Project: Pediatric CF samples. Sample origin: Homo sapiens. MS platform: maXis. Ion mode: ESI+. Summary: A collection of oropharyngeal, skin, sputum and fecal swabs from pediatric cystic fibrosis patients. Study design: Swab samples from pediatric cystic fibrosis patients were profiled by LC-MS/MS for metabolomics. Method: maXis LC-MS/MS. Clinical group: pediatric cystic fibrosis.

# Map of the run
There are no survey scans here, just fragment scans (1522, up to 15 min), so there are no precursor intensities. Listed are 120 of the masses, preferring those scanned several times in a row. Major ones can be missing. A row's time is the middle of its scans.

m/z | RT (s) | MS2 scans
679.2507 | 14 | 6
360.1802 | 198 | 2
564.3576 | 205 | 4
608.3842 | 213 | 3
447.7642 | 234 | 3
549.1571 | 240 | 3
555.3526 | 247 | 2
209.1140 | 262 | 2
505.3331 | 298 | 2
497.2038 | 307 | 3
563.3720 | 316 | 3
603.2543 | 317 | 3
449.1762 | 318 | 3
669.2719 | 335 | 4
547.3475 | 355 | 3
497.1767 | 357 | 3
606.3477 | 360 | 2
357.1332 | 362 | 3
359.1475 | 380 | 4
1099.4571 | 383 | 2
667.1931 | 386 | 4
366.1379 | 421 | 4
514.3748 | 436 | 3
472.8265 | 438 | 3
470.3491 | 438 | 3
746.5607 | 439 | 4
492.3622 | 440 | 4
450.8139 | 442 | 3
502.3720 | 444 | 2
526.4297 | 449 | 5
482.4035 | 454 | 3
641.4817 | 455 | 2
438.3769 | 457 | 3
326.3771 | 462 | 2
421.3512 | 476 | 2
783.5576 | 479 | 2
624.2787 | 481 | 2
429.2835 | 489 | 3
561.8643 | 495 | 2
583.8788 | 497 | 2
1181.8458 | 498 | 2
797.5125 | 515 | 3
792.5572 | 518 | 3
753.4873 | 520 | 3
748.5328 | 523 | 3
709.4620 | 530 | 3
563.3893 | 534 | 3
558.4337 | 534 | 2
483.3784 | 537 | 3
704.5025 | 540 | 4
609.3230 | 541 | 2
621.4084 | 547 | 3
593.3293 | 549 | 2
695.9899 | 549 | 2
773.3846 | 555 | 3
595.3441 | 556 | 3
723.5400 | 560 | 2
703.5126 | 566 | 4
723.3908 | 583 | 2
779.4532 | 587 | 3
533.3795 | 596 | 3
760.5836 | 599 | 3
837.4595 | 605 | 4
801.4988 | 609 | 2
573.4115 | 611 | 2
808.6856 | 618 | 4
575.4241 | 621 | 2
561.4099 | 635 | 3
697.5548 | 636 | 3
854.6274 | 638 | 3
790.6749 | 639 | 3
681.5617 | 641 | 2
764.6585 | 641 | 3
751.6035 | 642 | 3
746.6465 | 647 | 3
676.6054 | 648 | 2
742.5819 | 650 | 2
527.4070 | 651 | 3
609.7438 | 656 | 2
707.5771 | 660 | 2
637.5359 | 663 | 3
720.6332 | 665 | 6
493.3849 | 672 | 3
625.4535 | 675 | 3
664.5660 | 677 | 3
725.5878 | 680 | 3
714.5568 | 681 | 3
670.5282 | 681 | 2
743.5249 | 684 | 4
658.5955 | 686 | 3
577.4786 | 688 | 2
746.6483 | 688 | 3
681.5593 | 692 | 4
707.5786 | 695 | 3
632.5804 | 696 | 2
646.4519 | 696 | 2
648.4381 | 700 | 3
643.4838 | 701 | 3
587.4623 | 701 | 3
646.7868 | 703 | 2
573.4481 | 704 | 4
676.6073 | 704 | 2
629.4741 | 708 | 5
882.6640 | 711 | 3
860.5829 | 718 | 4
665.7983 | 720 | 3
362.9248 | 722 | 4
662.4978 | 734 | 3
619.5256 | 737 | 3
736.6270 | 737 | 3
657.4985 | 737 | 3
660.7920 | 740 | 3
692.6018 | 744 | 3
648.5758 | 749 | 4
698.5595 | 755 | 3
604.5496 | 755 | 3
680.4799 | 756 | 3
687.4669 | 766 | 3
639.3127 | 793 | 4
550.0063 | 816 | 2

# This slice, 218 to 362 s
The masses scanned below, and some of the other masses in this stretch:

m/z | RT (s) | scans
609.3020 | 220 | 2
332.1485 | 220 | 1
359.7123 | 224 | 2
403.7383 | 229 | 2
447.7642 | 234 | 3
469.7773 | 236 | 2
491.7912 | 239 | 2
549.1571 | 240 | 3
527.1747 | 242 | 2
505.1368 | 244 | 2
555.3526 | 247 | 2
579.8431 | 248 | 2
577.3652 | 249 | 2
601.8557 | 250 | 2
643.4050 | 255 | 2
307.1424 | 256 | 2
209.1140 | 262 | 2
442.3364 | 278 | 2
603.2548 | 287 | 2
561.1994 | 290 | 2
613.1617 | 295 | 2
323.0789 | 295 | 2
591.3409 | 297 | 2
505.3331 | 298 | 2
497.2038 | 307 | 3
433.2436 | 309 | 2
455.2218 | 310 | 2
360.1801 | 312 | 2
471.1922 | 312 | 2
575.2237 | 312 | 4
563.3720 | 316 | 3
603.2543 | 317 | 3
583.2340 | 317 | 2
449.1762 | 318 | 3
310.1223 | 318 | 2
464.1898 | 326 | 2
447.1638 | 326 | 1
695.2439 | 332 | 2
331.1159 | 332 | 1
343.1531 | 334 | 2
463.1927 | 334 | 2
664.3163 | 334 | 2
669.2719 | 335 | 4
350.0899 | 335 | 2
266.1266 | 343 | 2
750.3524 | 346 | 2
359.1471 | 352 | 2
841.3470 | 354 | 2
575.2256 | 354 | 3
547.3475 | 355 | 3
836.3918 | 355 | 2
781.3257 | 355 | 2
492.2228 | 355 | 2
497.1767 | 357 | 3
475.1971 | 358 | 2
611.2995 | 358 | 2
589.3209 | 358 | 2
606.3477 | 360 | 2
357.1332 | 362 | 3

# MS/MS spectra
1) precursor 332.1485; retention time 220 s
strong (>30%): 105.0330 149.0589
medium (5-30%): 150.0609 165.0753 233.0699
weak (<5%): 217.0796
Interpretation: [M+NH4]+ of C18H18O5: Diethylene glycol dibenzoate, O=C(OCCOCCOC(=O)c1ccccc1)c1ccccc1. (p = 0.93). Likely class: Benzene and substituted derivatives.
Chance of each structure for C18H18O5 [M+NH4]+: Diethylene glycol dibenzoate, O=C(OCCOCCOC(=O)c1ccccc1)c1ccccc1 (0.93); not listed (0.07)
Annotated peaks: 165.0753: C6H13O5+; 149.0589: C9H9O2+ (piece *CCOC(=O)c1ccccc1); 105.0330: C7H5O+ benzoyl

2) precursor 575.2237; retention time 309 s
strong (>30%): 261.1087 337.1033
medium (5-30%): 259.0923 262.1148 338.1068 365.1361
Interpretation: Best ion formula, uncertain: C31H36NaO9+. (p = 0.60).
Annotated peaks: 337.1033: C18H18NaO5+; 261.1087: C13H18NaO4+; 259.0923: C13H16NaO4+

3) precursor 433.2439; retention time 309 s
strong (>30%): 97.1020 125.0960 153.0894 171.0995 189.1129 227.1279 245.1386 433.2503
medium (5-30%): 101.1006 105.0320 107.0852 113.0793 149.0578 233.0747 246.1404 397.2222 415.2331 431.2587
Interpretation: Best ion formula, uncertain: C21H37O9+. This scan alone may not settle the call.

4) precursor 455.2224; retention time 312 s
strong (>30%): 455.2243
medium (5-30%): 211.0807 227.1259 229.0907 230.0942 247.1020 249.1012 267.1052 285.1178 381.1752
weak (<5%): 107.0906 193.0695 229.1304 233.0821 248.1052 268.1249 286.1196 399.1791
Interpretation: Best ion formula, uncertain: C21H36NaO9+. This ion alone may not settle the call.

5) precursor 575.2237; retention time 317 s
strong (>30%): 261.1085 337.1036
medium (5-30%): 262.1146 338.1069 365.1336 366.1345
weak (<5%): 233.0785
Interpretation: Best ion formula, uncertain: C31H36NaO9+. (p = 0.60).
Annotated peaks: 365.1336: C20H22NaO5+; 337.1036: C18H18NaO5+; 261.1085: C13H18NaO4+; 233.0785: C11H14NaO4+

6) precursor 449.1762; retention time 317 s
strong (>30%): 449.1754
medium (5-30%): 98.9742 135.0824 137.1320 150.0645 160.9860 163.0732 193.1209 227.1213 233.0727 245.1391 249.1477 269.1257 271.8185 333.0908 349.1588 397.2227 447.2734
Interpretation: Best ion formula, uncertain: C21H30NaO9+. This scan alone may not settle the call.

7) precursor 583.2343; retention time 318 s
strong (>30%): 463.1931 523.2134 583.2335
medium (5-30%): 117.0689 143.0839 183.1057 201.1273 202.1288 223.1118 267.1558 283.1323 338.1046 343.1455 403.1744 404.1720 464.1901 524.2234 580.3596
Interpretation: Best ion formula, uncertain: C26H40NaO13+. (p = 0.58).
Annotated peaks: 583.2335: C26H40NaO13+ (precursor); 523.2134: C24H36NaO11+ (C2H4O2 lost); 283.1323: C18H19O3+; 267.1558: C13H24NaO4+; 223.1118: C16H15O+; 201.1273: C14H17O+; 117.0689: C9H9+

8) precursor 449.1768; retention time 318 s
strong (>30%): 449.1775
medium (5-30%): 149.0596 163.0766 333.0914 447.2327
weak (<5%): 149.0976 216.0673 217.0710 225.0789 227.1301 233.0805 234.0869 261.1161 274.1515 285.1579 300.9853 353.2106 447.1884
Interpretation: Best ion formula, uncertain: C21H30NaO9+. This scan alone may not settle the call.

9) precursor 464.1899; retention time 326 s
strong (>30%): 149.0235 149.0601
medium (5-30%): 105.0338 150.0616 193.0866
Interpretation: Likely formula C23H26O9 ([M+NH4]+, ion C23H30NO9+). (p = 0.90). Likely class: Benzene and substituted derivatives. This scan alone may not settle the call.
Chance of each structure for C23H26O9 [M+NH4]+: O=C(OCCOCCOC(=O)c1ccccc1C(=O)OCCOCCO)c1ccccc1 (in silico) (0.07); O=C(OCCOCCOCCOCCOC(=O)c1ccccc1C(=O)O)c1ccccc1 (in silico) (0.07); not listed (0.86)
Annotated peaks: 149.0601: C9H9O2+; 149.0235: C8H5O3+; 105.0338: C7H5O+

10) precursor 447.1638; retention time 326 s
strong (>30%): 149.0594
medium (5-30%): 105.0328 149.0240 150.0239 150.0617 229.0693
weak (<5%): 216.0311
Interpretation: Appears at about the same time as scan 9, and together they fit one molecule, C23H26O9, as [M+NH4]+ there and [M+H]+ here. That would make the ion C23H27O9+.
Annotated peaks: 229.0693: C10H13O6+; 149.0594: C9H9O2+; 105.0328: C7H5O+

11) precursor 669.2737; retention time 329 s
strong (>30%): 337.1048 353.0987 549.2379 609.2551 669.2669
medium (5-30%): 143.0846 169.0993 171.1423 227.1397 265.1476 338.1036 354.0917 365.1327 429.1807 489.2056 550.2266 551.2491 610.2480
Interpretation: Neutral losses: C2H4O2 to 609.2551. Low-mass fragments fit 143.0846 C11H11+. No formula scored well. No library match.

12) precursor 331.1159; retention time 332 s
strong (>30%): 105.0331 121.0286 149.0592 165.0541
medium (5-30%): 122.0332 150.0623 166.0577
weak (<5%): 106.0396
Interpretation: Likely formula C18H18O6 ([M+H]+, ion C18H19O6+). (p = 0.99). Likely class: Benzene and substituted derivatives.
Chance of each structure for C18H18O6 [M+H]+: O=C(OCCOCCOC(=O)c1ccc(O)cc1)c1ccccc1 (in silico) (0.17); O=C(OCCOCCOC(=O)c1ccccc1O)c1ccccc1 (in silico) (0.06); not listed (0.77)
Annotated peaks: 165.0541: C9H9O3+; 149.0592: C9H9O2+; 121.0286: C7H5O2+; 105.0331: C7H5O+

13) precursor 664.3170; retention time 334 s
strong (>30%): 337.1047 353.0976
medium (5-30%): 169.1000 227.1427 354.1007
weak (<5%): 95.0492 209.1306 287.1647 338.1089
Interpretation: Best ion formula, uncertain: C30H50NO15+. This ion alone may not settle the call.

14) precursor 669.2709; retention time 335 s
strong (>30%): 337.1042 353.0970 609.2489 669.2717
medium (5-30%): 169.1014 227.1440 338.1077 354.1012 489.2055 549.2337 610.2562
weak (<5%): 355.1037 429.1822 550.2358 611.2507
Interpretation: Best ion formula, uncertain: C30H46NaO15+. (p = 0.69).
Annotated peaks: 669.2717: C30H46NaO15+ (precursor); 609.2489: C28H42NaO13+ (C2H4O2 lost); 549.2337: C28H37O11+; 489.2055: C24H34NaO9+; 169.1014: C13H13+

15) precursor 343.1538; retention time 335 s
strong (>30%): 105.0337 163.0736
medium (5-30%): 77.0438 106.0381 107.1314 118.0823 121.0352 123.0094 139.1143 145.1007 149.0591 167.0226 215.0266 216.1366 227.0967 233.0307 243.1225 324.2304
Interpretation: [M+H]+ of C20H22O5; probably Di(propylene glycol) dibenzoate, CC(COCC(C)OC(=O)c1ccccc1)OC(=O)c1ccccc1 or a near isomer. (p = 0.74). Likely class: Benzene and substituted derivatives.
Chance of each structure for C20H22O5 [M+H]+: Di(propylene glycol) dibenzoate, CC(COCC(C)OC(=O)c1ccccc1)OC(=O)c1ccccc1 (0.43); 3-(2-benzoyloxypropoxy)propyl benzoate, CC(COCCCOC(=O)c1ccccc1)OC(=O)c1ccccc1 (0.09); 2-(2-benzoyloxypropoxy)propyl benzoate, CC(COC(=O)c1ccccc1)OCC(C)OC(=O)c1ccccc1 (0.06); not listed (0.42)
Annotated peaks: 243.1225: C12H19O5+; 149.0591: C9H9O2+; 145.1007: C11H13+; 105.0337: C7H5O+

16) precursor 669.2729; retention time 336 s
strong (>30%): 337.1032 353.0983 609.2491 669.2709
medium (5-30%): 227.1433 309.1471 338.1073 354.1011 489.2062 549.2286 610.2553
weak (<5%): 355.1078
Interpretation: Best ion formula, uncertain: C30H46NaO15+. (p = 0.69).
Annotated peaks: 669.2709: C30H46NaO15+ (precursor); 609.2491: C28H42NaO13+ (C2H4O2 lost); 489.2062: C24H34NaO9+; 309.1471: C20H21O3+; 227.1433: C16H19O+

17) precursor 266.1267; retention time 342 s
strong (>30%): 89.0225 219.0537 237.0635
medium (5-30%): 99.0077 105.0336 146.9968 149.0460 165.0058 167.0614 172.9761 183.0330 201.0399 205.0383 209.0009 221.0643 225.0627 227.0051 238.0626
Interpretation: Low-mass fragments fit 89.0225 C3H5O3+. No formula scored well. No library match.

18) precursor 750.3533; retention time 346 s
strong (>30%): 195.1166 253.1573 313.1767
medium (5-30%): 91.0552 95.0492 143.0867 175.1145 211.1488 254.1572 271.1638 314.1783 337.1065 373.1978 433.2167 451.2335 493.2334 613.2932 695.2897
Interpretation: Best ion formula, uncertain: C34H56NO17+. This ion alone may not settle the call.

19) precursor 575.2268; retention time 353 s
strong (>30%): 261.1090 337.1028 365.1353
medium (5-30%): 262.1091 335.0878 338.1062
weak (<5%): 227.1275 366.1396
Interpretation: Likely formula C31H36O9 ([M+Na]+, ion C31H36NaO9+). (p = 0.77).
Annotated peaks: 365.1353: C20H22NaO5+; 337.1028: C18H18NaO5+; 335.0878: C18H16NaO5+; 261.1090: C13H18NaO4+; 227.1275: C12H19O4+

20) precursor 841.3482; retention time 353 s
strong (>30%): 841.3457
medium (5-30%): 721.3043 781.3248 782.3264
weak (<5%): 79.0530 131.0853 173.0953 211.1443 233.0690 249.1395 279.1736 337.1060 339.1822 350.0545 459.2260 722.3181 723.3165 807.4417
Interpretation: Best ion formula, uncertain: C38H58NaO19+. This scan alone may not settle the call. (p = 0.77).
Annotated peaks: 841.3457: C38H58NaO19+ (precursor); 337.1060: C20H17O5+; 279.1736: C20H23O+; 173.0953: C12H13O+; 131.0853: C10H11+

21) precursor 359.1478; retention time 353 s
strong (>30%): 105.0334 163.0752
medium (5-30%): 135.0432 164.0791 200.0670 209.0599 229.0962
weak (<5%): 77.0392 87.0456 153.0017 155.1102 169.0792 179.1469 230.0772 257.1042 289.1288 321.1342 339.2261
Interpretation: Likely formula C20H22O6 ([M+H]+, ion C20H23O6+). (p = 0.85). Likely class: Benzene and substituted derivatives.
Annotated peaks: 209.0599: C14H9O2+; 163.0752: C10H11O2+; 135.0432: C8H7O2+; 105.0334: C7H5O+; 77.0392: C6H5+

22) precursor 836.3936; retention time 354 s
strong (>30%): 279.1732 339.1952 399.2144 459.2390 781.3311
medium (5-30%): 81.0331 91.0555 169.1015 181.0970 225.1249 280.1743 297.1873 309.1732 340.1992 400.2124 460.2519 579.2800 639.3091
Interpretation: Best ion formula, uncertain: C38H62NO19+. This ion alone may not settle the call. (p = 0.65).
Annotated peaks: 781.3311: C34H55NO19+•; 639.3091: C28H49NO15+•; 579.2800: C30H43O11+; 460.2519: C22H38NO9+; 459.2390: C29H33NO4+•; 400.2124: C23H30NO5+; 399.2144: C24H31O5+; 339.1952: C22H27O3+; 279.1732: C20H23O+; 169.1015: C13H13+; 81.0331: C5H5O+

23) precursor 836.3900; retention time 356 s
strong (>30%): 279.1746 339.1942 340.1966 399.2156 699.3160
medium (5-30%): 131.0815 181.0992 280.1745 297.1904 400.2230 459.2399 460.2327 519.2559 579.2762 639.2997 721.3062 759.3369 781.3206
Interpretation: Best ion formula, uncertain: C38H62NO19+. This ion alone may not settle the call. (p = 0.74).
Annotated peaks: 721.3062: C36H49O15+; 639.2997: C32H47O13+; 579.2762: C30H43O11+; 519.2559: C28H39O9+; 460.2327: C25H34NO7+; 400.2230: C24H32O5+•; 399.2156: C24H31O5+; 339.1942: C22H27O3+; 297.1904: C13H29O7+; 280.1745: C12H26NO6+; 279.1746: C20H23O+

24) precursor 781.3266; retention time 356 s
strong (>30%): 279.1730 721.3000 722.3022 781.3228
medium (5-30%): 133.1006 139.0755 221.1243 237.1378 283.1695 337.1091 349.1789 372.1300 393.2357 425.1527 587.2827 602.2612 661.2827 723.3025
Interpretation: Best ion formula, uncertain: C36H54NaO17+. This scan alone may not settle the call. (p = 0.80).
Annotated peaks: 781.3228: C36H54NaO17+ (precursor); 721.3000: C34H50NaO15+ (C2H4O2 lost); 425.1527: C31H21O2+; 349.1789: C23H25O3+; 337.1091: C11H22NaO10+; 283.1695: C19H23O2+; 279.1730: C20H23O+; 139.0755: C8H11O2+; 133.1006: C10H13+

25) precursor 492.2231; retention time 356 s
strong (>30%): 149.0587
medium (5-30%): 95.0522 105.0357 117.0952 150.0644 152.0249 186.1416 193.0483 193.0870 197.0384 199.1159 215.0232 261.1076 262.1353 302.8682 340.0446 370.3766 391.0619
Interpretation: Likely formula C25H30O9 ([M+NH4]+, ion C25H34NO9+). This scan alone may not settle the call. (p = 0.84).
Annotated peaks: 193.0870: C14H11N+•; 193.0483: C10H9O4+; 149.0587: C9H9O2+

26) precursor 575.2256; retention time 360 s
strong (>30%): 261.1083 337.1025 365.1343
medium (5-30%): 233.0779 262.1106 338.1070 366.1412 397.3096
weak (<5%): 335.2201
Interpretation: Best ion formula, uncertain: C31H36NaO9+. This scan alone may not settle the call. (p = 0.73).
Annotated peaks: 365.1343: C20H22NaO5+; 337.1025: C18H18NaO5+; 261.1083: C13H18NaO4+; 233.0779: C11H14NaO4+

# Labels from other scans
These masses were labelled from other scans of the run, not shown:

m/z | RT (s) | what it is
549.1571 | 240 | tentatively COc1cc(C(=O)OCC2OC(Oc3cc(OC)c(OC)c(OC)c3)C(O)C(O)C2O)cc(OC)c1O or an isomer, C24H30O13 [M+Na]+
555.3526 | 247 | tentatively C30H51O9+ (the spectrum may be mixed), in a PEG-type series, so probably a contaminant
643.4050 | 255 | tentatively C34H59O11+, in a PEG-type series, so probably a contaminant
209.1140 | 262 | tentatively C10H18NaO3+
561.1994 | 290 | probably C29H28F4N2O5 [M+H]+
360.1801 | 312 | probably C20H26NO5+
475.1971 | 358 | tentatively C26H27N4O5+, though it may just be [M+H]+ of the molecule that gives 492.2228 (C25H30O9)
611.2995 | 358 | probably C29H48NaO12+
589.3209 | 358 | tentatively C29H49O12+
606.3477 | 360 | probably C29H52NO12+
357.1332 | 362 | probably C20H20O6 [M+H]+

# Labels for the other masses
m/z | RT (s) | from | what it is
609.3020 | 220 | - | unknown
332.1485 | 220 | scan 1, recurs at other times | Diethylene glycol dibenzoate, C18H18O5 [M+NH4]+, usually a lab contaminant (perhaps background, or a peak's tail)
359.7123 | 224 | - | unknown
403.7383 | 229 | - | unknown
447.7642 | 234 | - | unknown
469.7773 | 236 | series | likely a PEG-type polymer or detergent, in a series 44.026 Da apart in neutral mass
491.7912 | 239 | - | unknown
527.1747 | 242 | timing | probably [M+H]+ of the molecule that gives 549.1571 (C24H30O13)
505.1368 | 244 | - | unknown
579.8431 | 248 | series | likely a PEG-type polymer or detergent, in a series 44.026 Da apart in neutral mass
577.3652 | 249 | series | likely a PEG-type polymer or detergent, in a series 44.026 Da apart in neutral mass
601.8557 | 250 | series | likely a PEG-type polymer or detergent, in a series 44.026 Da apart in neutral mass
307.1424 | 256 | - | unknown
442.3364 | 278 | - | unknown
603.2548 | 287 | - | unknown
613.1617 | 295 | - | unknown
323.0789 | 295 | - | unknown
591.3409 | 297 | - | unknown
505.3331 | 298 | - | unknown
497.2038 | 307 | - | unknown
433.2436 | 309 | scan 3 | tentatively C21H37O9+
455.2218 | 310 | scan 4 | tentatively C21H36NaO9+
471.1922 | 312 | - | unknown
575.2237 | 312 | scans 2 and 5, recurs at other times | tentatively C31H36NaO9+ (perhaps background, or a peak's tail)
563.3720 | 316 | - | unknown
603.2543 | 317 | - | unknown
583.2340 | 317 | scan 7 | tentatively C26H40NaO13+
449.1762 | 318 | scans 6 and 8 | tentatively C21H30NaO9+
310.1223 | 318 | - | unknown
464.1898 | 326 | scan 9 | probably C23H26O9 [M+NH4]+
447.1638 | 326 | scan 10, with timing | probably [M+H]+ of the molecule that gives 464.1898 (C23H26O9)
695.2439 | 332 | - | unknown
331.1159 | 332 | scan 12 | probably C18H18O6 [M+H]+
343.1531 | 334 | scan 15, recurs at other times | likely Di(propylene glycol) dibenzoate or an isomer, C20H22O5 [M+H]+, usually a lab contaminant (perhaps background, or a peak's tail)
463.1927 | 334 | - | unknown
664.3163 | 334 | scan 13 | tentatively C30H50NO15+
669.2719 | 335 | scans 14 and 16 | tentatively C30H46NaO15+
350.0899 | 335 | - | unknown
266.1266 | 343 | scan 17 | unknown
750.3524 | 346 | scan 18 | tentatively C34H56NO17+
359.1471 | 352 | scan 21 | probably C20H22O6 [M+H]+
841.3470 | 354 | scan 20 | tentatively C38H58NaO19+
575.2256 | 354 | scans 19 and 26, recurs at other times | probably C31H36O9 [M+Na]+ (perhaps background, or a peak's tail)
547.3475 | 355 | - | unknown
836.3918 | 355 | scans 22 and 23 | tentatively C38H62NO19+
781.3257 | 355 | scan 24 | tentatively C36H54NaO17+
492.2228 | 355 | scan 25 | probably C25H30O9 [M+NH4]+
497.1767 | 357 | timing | probably [M+Na]+ of the molecule that gives 492.2228 (C25H30O9)

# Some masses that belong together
- At 240 s, 2 masses probably come from one molecule, tentatively COc1cc(C(=O)OCC2OC(Oc3cc(OC)c(OC)c(OC)c3)C(O)C(O)C2O)cc(OC)c1O or an isomer (C24H30O13): 549.1571 [M+Na]+ and 527.1747 [M+H]+.
- At 326 s, 2 masses probably come from one molecule, C23H26O9: 464.1898 [M+NH4]+ and 447.1638 [M+H]+.
- At 355 s, 2 masses probably come from one molecule, C25H30O9: 492.2228 [M+NH4]+ and 497.1767 [M+Na]+.